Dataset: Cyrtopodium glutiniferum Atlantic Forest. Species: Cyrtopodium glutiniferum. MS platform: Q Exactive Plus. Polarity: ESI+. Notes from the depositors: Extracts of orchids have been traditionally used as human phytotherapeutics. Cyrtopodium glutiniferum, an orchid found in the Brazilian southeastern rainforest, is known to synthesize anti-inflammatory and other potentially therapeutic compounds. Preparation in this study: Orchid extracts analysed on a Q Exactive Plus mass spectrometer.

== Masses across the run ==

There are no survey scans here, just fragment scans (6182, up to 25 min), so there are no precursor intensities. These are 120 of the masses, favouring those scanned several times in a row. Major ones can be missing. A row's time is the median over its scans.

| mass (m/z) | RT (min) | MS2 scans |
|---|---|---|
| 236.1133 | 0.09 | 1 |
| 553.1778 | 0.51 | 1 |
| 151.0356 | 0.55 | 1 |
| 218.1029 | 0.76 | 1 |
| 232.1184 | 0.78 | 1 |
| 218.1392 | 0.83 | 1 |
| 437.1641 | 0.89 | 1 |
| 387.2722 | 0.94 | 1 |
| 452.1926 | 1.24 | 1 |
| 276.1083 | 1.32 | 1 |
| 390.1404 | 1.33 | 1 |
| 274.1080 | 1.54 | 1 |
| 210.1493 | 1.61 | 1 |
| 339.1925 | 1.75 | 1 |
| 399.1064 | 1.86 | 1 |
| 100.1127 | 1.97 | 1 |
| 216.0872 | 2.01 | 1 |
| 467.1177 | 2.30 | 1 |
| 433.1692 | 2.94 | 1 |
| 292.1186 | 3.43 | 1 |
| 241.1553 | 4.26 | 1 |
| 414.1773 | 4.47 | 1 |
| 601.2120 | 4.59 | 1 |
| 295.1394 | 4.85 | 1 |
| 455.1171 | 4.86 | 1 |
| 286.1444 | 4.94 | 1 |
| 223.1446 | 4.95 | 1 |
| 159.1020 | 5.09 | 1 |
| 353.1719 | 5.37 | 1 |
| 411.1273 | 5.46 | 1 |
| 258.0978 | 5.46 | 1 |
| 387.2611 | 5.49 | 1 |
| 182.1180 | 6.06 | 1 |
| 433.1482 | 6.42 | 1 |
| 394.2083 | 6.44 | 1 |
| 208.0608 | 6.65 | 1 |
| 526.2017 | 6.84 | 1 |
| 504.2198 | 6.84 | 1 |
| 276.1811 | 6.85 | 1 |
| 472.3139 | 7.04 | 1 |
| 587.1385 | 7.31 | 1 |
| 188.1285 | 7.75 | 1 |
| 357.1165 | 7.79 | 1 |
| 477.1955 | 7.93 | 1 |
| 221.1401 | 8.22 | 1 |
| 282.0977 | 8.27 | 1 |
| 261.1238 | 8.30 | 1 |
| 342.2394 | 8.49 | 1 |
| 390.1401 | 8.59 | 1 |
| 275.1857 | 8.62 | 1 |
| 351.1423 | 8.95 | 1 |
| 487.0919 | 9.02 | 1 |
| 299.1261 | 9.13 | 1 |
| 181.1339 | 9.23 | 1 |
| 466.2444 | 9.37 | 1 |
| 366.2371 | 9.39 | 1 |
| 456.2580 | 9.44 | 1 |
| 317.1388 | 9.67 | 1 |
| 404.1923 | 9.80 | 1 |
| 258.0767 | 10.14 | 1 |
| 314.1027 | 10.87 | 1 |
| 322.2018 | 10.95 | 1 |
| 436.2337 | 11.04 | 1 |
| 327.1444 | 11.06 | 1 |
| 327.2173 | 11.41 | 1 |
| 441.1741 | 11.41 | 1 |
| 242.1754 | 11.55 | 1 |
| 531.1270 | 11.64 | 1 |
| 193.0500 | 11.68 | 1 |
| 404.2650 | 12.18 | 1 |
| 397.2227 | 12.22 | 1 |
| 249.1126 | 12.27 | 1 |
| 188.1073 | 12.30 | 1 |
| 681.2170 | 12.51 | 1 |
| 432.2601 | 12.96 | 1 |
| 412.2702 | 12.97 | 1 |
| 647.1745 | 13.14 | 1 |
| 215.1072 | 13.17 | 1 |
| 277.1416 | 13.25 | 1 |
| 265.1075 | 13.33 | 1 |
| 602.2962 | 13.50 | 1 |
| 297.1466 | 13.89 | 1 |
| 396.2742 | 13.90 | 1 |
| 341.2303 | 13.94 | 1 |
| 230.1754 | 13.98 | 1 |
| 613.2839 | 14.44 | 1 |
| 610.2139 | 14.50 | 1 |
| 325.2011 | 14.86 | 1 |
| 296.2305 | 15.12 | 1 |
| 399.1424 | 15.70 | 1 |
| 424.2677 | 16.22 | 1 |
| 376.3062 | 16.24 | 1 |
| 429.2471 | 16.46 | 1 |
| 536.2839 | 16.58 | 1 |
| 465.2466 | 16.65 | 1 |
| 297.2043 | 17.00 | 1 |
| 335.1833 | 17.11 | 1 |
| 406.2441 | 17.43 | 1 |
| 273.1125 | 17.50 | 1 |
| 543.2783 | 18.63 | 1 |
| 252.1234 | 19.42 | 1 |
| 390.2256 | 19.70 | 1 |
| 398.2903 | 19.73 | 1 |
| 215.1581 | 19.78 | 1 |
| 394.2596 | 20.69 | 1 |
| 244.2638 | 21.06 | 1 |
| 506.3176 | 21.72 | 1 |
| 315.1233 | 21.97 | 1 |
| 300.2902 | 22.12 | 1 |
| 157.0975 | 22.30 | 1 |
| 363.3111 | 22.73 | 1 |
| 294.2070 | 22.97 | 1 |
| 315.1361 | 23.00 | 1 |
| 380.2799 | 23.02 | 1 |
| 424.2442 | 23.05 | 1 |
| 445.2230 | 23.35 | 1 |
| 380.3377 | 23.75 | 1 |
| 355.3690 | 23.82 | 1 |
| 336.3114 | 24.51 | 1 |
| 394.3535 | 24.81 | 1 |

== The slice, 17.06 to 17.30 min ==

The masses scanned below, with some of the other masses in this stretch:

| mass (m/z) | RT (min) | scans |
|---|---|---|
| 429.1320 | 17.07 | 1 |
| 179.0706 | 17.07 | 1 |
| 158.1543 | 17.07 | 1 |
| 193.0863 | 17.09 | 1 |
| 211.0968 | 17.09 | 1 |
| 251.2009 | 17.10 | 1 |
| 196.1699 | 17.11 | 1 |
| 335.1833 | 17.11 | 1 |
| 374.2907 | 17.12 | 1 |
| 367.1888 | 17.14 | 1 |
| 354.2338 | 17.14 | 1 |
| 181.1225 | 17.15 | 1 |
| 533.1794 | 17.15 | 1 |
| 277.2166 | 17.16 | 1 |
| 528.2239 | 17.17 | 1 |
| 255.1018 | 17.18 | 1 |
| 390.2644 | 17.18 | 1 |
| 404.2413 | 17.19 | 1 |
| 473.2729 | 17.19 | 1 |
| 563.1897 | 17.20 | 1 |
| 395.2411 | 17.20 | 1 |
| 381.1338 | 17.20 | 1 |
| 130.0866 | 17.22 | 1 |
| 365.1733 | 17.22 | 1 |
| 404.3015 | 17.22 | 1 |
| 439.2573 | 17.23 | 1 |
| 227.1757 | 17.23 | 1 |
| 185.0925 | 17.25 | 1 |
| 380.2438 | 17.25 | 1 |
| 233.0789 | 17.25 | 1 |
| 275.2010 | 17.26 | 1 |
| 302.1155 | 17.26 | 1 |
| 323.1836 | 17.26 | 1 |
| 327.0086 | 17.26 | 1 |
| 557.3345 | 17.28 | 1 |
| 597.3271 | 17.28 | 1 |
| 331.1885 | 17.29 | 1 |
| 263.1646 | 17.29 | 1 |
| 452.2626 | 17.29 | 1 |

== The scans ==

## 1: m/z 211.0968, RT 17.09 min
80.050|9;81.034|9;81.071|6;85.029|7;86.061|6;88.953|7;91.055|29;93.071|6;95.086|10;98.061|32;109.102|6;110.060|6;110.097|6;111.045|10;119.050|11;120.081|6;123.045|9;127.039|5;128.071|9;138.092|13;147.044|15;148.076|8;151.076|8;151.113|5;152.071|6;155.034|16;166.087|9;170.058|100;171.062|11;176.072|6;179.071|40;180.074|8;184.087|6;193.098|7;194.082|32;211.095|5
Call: The ion is C11H15O4+.
Possible structures for C11H14O4 [M+H]+ (probability): Dimethyl carbate, COC(=O)C1C2C=CC(C2)C1C(=O)OC 0.24; C=CCc1cc(OC)c(O)c(O)c1OC (in silico) 0.03; something else 0.73
Peaks: 179.071 C10H11O3+; 170.058 C8H10O4+•; 155.034 C7H7O4+; 151.076 C9H11O2+; 147.044 C9H7O2+; 127.039 C6H7O3+; 123.045 C7H7O2+; 119.050 C8H7O+; 111.045 C6H7O2+; 109.102 C8H13+; 95.086 C7H11+; 93.071 C7H9+; 91.055 C7H7+; 85.029 C4H5O2+; 81.071 C6H9+; 81.034 C5H5O+

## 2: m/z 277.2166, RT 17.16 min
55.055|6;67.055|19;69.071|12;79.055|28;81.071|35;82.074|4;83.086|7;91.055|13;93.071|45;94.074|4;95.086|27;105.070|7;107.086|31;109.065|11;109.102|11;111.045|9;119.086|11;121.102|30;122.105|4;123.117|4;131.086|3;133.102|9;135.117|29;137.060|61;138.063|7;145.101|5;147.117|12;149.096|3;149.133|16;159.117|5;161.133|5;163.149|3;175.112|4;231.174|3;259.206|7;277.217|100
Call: The ion is C18H29O2+. Likely class: Fatty Acyls.
Peaks: 277.217 C18H29O2+ (precursor); 259.206 C18H27O+; 175.112 C12H15O+; 163.149 C12H19+; 161.133 C12H17+; 159.117 C12H15+; 149.133 C11H17+; 147.117 C11H15+; 145.101 C11H13+; 137.060 C8H9O2+; 135.117 C10H15+; 133.102 C10H13+; 131.086 C10H11+; 123.117 C9H15+; 121.102 C9H13+; 119.086 C9H11+; 111.045 C6H7O2+; 109.102 C8H13+; 109.065 C7H9O+; 107.086 C8H11+; 105.070 C8H9+; 95.086 C7H11+; 93.071 C7H9+; 91.055 C7H7+; 83.086 C6H11+; 81.071 C6H9+; 79.055 C6H7+; 69.071 C5H9+; 67.055 C5H7+; 55.055 C4H7+

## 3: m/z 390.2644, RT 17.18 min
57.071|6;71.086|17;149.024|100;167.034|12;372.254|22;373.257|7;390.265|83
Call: The ion is C23H36NO4+.
Peaks: 390.265 C23H36NO4+ (precursor); 372.254 C23H34NO3+; 167.034 C8H7O4+; 149.024 C8H5O3+; 71.086 C5H11+; 57.071 C4H9+

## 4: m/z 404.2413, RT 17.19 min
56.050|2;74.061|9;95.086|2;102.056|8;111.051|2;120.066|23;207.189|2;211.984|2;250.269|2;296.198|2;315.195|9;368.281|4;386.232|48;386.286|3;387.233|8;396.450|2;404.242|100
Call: Ion C21H35NNaO5+, likely [M+Na]+ of C21H35NO5; structure open.
Peaks: 404.242 C21H35NNaO5+ (precursor); 386.232 C21H33NNaO4+; 315.195 C18H28NaO3+; 120.066 C4H10NO3+; 102.056 C4H8NO2+; 95.086 C7H11+; 74.061 C3H8NO+

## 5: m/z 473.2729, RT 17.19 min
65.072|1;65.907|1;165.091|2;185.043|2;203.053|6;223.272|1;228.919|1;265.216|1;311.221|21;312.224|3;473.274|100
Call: Ion C22H42NaO9+, likely [M+Na]+ of C22H42O9; structure open.
Peaks: 473.274 C22H42NaO9+ (precursor); 311.221 C16H32NaO4+; 203.053 C6H12NaO6+; 185.043 C6H10NaO5+

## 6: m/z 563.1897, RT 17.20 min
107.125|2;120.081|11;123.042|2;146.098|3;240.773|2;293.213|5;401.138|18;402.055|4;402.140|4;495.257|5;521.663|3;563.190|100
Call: Mass differences fit C6H10O5 to 401.138. By mass alone: 120.081 C8H10N+. Often a marker: 120.081 (phenylalanine immonium); isomers are possible. Formula: undetermined. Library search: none.

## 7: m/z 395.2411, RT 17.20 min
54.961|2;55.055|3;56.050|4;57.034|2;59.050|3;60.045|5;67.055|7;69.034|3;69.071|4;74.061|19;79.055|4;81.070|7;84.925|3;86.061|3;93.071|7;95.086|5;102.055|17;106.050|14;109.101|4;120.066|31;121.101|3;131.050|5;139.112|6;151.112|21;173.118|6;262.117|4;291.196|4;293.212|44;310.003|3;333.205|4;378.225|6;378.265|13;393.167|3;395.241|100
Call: By mass alone: 139.112 C9H15O+, 120.066 C4H10NO3+, 109.101 C8H13+, 106.050 C3H8NO3+, 102.055 C4H8NO2+, 95.086 C7H11+, 93.071 C7H9+, 86.061 C4H8NO+, 81.070 C6H9+, 79.055 C6H7+, 74.061 C3H8NO+, 69.071 C5H9+, 69.034 C4H5O+, 67.055 C5H7+, 60.045 C2H6NO+, 59.050 C3H7O+, 57.034 C3H5O+, 55.055 C4H7+. Formula: undetermined. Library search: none.

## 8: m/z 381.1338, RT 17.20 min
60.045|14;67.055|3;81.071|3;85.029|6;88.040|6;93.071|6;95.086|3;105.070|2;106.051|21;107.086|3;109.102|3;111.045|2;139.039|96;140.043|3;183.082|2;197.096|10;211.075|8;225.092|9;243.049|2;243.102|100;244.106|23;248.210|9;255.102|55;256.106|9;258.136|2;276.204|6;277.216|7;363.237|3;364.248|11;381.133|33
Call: By mass alone: 139.039 C7H7O3+, 106.051 C3H8NO3+, 93.071 C7H9+, 88.040 C3H6NO2+, 85.029 C4H5O2+. Formula: undetermined. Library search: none.

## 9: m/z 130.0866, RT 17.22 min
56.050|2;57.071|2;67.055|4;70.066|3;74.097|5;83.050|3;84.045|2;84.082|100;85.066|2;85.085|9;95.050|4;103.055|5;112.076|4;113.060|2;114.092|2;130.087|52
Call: Ion C6H12NO2+, likely [M+H]+ of C6H11NO2; structure open.
Peaks: 130.087 C6H12NO2+ (precursor); 112.076 C6H10NO+; 95.050 C6H7O+; 84.082 C5H10N+; 74.097 C4H12N+

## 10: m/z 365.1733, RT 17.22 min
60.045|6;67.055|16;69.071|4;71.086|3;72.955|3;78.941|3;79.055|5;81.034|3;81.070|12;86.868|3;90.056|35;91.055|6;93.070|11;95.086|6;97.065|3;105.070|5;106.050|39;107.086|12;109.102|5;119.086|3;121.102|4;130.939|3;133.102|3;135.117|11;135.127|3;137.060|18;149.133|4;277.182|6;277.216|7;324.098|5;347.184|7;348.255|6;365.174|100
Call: Ion C18H30KO5+, likely [M+K]+ of C18H30O5; structure open. Another ion of the same compound would help confirm this.
Peaks: 365.174 C18H30KO5+ (precursor); 277.182 C17H25O3+; 149.133 C11H17+; 137.060 C8H9O2+; 135.117 C10H15+; 133.102 C10H13+; 121.102 C9H13+; 119.086 C9H11+; 109.102 C8H13+; 107.086 C8H11+; 105.070 C8H9+; 97.065 C6H9O+; 95.086 C7H11+; 93.070 C7H9+; 91.055 C7H7+; 81.070 C6H9+; 81.034 C5H5O+; 79.055 C6H7+; 71.086 C5H11+; 69.071 C5H9+; 67.055 C5H7+

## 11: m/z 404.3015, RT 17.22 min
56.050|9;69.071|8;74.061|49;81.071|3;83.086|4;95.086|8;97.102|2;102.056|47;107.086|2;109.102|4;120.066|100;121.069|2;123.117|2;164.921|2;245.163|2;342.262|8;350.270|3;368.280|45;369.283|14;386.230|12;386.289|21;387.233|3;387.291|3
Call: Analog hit: 3-hydroxytetradecanoyl homoserine | CCCCCCCCCCCC(O)CC(=O)NC(CCO)C(=O)O | [M+H]+ | delta +58.0419 | +C3H6O. So [M+H]+ of C21H41NO6. Treat the relationship as a lead only.
Peaks: 368.280 C21H38NO4+; 123.117 C9H15+; 120.066 C4H10NO3+; 109.102 C8H13+; 107.086 C8H11+; 102.056 C4H8NO2+; 97.102 C7H13+; 95.086 C7H11+; 83.086 C6H11+; 81.071 C6H9+; 74.061 C3H8NO+; 69.071 C5H9+; 56.050 C3H6N+

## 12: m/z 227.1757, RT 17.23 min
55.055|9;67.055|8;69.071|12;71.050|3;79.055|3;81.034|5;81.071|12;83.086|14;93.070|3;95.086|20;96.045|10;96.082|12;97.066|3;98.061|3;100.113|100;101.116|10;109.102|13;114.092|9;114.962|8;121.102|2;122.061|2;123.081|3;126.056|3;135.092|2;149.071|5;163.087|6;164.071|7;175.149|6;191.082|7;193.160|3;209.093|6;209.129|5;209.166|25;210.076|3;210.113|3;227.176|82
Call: The ion is C12H23N2O2+.
Peaks: 227.176 C12H23N2O2+ (precursor); 209.166 C12H21N2O+; 114.092 C6H12NO+; 109.102 C8H13+; 100.113 C6H14N+; 96.082 C6H10N+; 96.045 C5H6NO+; 95.086 C7H11+; 83.086 C6H11+; 81.071 C6H9+; 81.034 C5H5O+; 69.071 C5H9+; 67.055 C5H7+; 55.055 C4H7+

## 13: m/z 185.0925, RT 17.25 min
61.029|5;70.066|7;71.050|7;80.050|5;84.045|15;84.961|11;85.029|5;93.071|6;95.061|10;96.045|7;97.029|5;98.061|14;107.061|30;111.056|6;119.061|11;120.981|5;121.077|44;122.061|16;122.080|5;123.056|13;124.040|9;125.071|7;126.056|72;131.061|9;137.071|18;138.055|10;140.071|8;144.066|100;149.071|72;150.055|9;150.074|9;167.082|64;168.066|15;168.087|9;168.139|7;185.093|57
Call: The ion is C8H13N2O3+.
Peaks: 185.093 C8H13N2O3+ (precursor); 168.066 C8H10NO3+; 167.082 C8H11N2O2+; 150.055 C8H8NO2+; 149.071 C8H9N2O+; 144.066 C6H10NO3+; 140.071 C7H10NO2+; 138.055 C7H8NO2+; 137.071 C7H9N2O+; 131.061 C8H7N2+; 126.056 C6H8NO2+; 125.071 C6H9N2O+; 124.040 C6H6NO2+; 123.056 C6H7N2O+; 122.061 C7H8NO+; 121.077 C7H9N2+; 119.061 C7H7N2+; 111.056 C5H7N2O+; 107.061 C6H7N2+; 98.061 C5H8NO+; 97.029 C5H5O2+; 96.045 C5H6NO+; 95.061 C5H7N2+; 93.071 C7H9+; 85.029 C4H5O2+; 84.045 C4H6NO+; 80.050 C5H6N+; 71.050 C4H7O+; 70.066 C4H8N+; 61.029 C2H5O2+

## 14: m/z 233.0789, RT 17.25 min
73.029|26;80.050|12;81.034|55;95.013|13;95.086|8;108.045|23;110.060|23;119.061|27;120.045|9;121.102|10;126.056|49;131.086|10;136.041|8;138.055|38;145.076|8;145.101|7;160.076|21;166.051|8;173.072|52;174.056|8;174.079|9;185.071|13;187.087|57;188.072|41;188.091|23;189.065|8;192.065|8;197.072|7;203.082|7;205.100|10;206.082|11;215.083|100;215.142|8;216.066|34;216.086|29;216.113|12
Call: Ion formula probably C11H14NaO4+. The call may need more than this one scan. Much of the strong signal is not assigned to this ion.

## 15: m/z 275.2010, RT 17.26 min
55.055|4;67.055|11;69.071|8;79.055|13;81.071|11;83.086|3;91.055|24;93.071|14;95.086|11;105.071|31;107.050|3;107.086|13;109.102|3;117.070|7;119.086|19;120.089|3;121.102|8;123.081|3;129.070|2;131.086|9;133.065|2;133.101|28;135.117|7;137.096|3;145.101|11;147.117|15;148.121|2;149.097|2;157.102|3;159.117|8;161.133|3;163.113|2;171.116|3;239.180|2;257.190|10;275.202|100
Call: The ion is C18H27O2+. Likely class: Fatty Acyls.
Peaks: 275.202 C18H27O2+ (precursor); 257.190 C18H25O+; 239.180 C18H23+; 163.113 C11H15O+; 161.133 C12H17+; 159.117 C12H15+; 157.102 C12H13+; 149.097 C10H13O+; 147.117 C11H15+; 145.101 C11H13+; 137.096 C9H13O+; 135.117 C10H15+; 133.101 C10H13+; 133.065 C9H9O+; 131.086 C10H11+; 129.070 C10H9+; 123.081 C8H11O+; 121.102 C9H13+; 119.086 C9H11+; 117.070 C9H9+; 109.102 C8H13+; 107.086 C8H11+; 107.050 C7H7O+; 105.071 C8H9+; 95.086 C7H11+; 93.071 C7H9+; 91.055 C7H7+; 83.086 C6H11+; 81.071 C6H9+; 79.055 C6H7+; 69.071 C5H9+; 67.055 C5H7+; 55.055 C4H7+

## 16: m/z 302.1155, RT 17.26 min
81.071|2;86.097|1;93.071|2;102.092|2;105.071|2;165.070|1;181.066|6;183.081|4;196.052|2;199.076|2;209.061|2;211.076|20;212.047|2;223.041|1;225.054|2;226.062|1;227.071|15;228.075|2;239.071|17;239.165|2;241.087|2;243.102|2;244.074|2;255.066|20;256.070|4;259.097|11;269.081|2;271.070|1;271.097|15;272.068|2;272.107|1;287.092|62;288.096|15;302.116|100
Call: Likely metal adduct ion.

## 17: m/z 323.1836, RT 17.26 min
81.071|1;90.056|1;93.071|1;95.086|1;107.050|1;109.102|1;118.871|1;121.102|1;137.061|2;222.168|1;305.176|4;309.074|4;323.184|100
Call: By mass alone: 121.102 C9H13+, 109.102 C8H13+, 107.050 C7H7O+, 95.086 C7H11+, 93.071 C7H9+, 90.056 C3H8NO2+, 81.071 C6H9+. Formula: undetermined. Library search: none.

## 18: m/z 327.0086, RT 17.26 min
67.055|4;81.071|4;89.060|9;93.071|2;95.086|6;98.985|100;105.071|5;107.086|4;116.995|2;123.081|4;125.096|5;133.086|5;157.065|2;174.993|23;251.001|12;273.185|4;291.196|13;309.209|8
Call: Ion formula probably C9H19Cl3O4P+.

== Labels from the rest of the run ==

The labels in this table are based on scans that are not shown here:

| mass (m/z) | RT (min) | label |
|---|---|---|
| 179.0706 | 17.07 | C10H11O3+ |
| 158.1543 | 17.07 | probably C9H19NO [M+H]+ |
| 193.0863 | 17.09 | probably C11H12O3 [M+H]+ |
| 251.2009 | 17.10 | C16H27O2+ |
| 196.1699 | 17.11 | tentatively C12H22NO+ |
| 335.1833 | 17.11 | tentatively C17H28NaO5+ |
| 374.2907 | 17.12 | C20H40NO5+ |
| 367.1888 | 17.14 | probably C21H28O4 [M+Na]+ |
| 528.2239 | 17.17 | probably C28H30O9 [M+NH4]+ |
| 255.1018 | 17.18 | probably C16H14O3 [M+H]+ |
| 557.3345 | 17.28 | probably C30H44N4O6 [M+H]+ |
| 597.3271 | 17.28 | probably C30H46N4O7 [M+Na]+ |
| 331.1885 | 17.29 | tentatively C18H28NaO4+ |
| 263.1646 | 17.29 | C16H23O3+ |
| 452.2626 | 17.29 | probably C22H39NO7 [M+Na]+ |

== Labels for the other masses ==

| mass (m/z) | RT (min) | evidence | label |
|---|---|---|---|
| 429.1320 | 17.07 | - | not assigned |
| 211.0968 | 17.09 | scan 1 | C11H15O4+ |
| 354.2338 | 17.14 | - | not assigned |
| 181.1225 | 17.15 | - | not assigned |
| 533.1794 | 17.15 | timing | probably [M+Na]+ of the molecule that gives 528.2239 (C28H30O9) |
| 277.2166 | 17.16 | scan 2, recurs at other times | C18H29O2+ (perhaps background, or a peak's tail) |
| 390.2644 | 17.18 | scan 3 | C23H36NO4+ |
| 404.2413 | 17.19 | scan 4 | probably C21H35NO5 [M+Na]+ |
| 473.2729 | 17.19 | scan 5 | probably C22H42O9 [M+Na]+ |
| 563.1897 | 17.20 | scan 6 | not assigned |
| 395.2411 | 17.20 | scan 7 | not assigned |
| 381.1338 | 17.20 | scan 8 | not assigned |
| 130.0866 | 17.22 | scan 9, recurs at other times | probably C6H11NO2 [M+H]+ (perhaps background, or a peak's tail) |
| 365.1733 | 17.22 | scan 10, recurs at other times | probably C18H30O5 [M+K]+ (perhaps background, or a peak's tail) |
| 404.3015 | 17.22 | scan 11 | probably C21H41NO6 [M+H]+ |
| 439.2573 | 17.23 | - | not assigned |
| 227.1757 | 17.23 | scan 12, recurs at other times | C12H23N2O2+ (perhaps background, or a peak's tail) |
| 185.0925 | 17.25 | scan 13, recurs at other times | C8H13N2O3+ (perhaps background, or a peak's tail) |
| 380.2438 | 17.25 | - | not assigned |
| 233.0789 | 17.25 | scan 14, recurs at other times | tentatively C11H14NaO4+ (the spectrum may be mixed) (perhaps background, or a peak's tail) |
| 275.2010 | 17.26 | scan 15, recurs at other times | C18H27O2+ (perhaps background, or a peak's tail) |
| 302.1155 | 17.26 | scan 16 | probably a metal adduct ion |
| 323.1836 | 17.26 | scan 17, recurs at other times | not assigned (perhaps background, or a peak's tail) |
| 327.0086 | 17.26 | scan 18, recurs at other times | tentatively C9H19Cl3O4P+ (perhaps background, or a peak's tail) |

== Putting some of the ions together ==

- At 17.17 min, 2 masses probably come from one molecule, C28H30O9: 528.2239 [M+NH4]+ and 533.1794 [M+Na]+.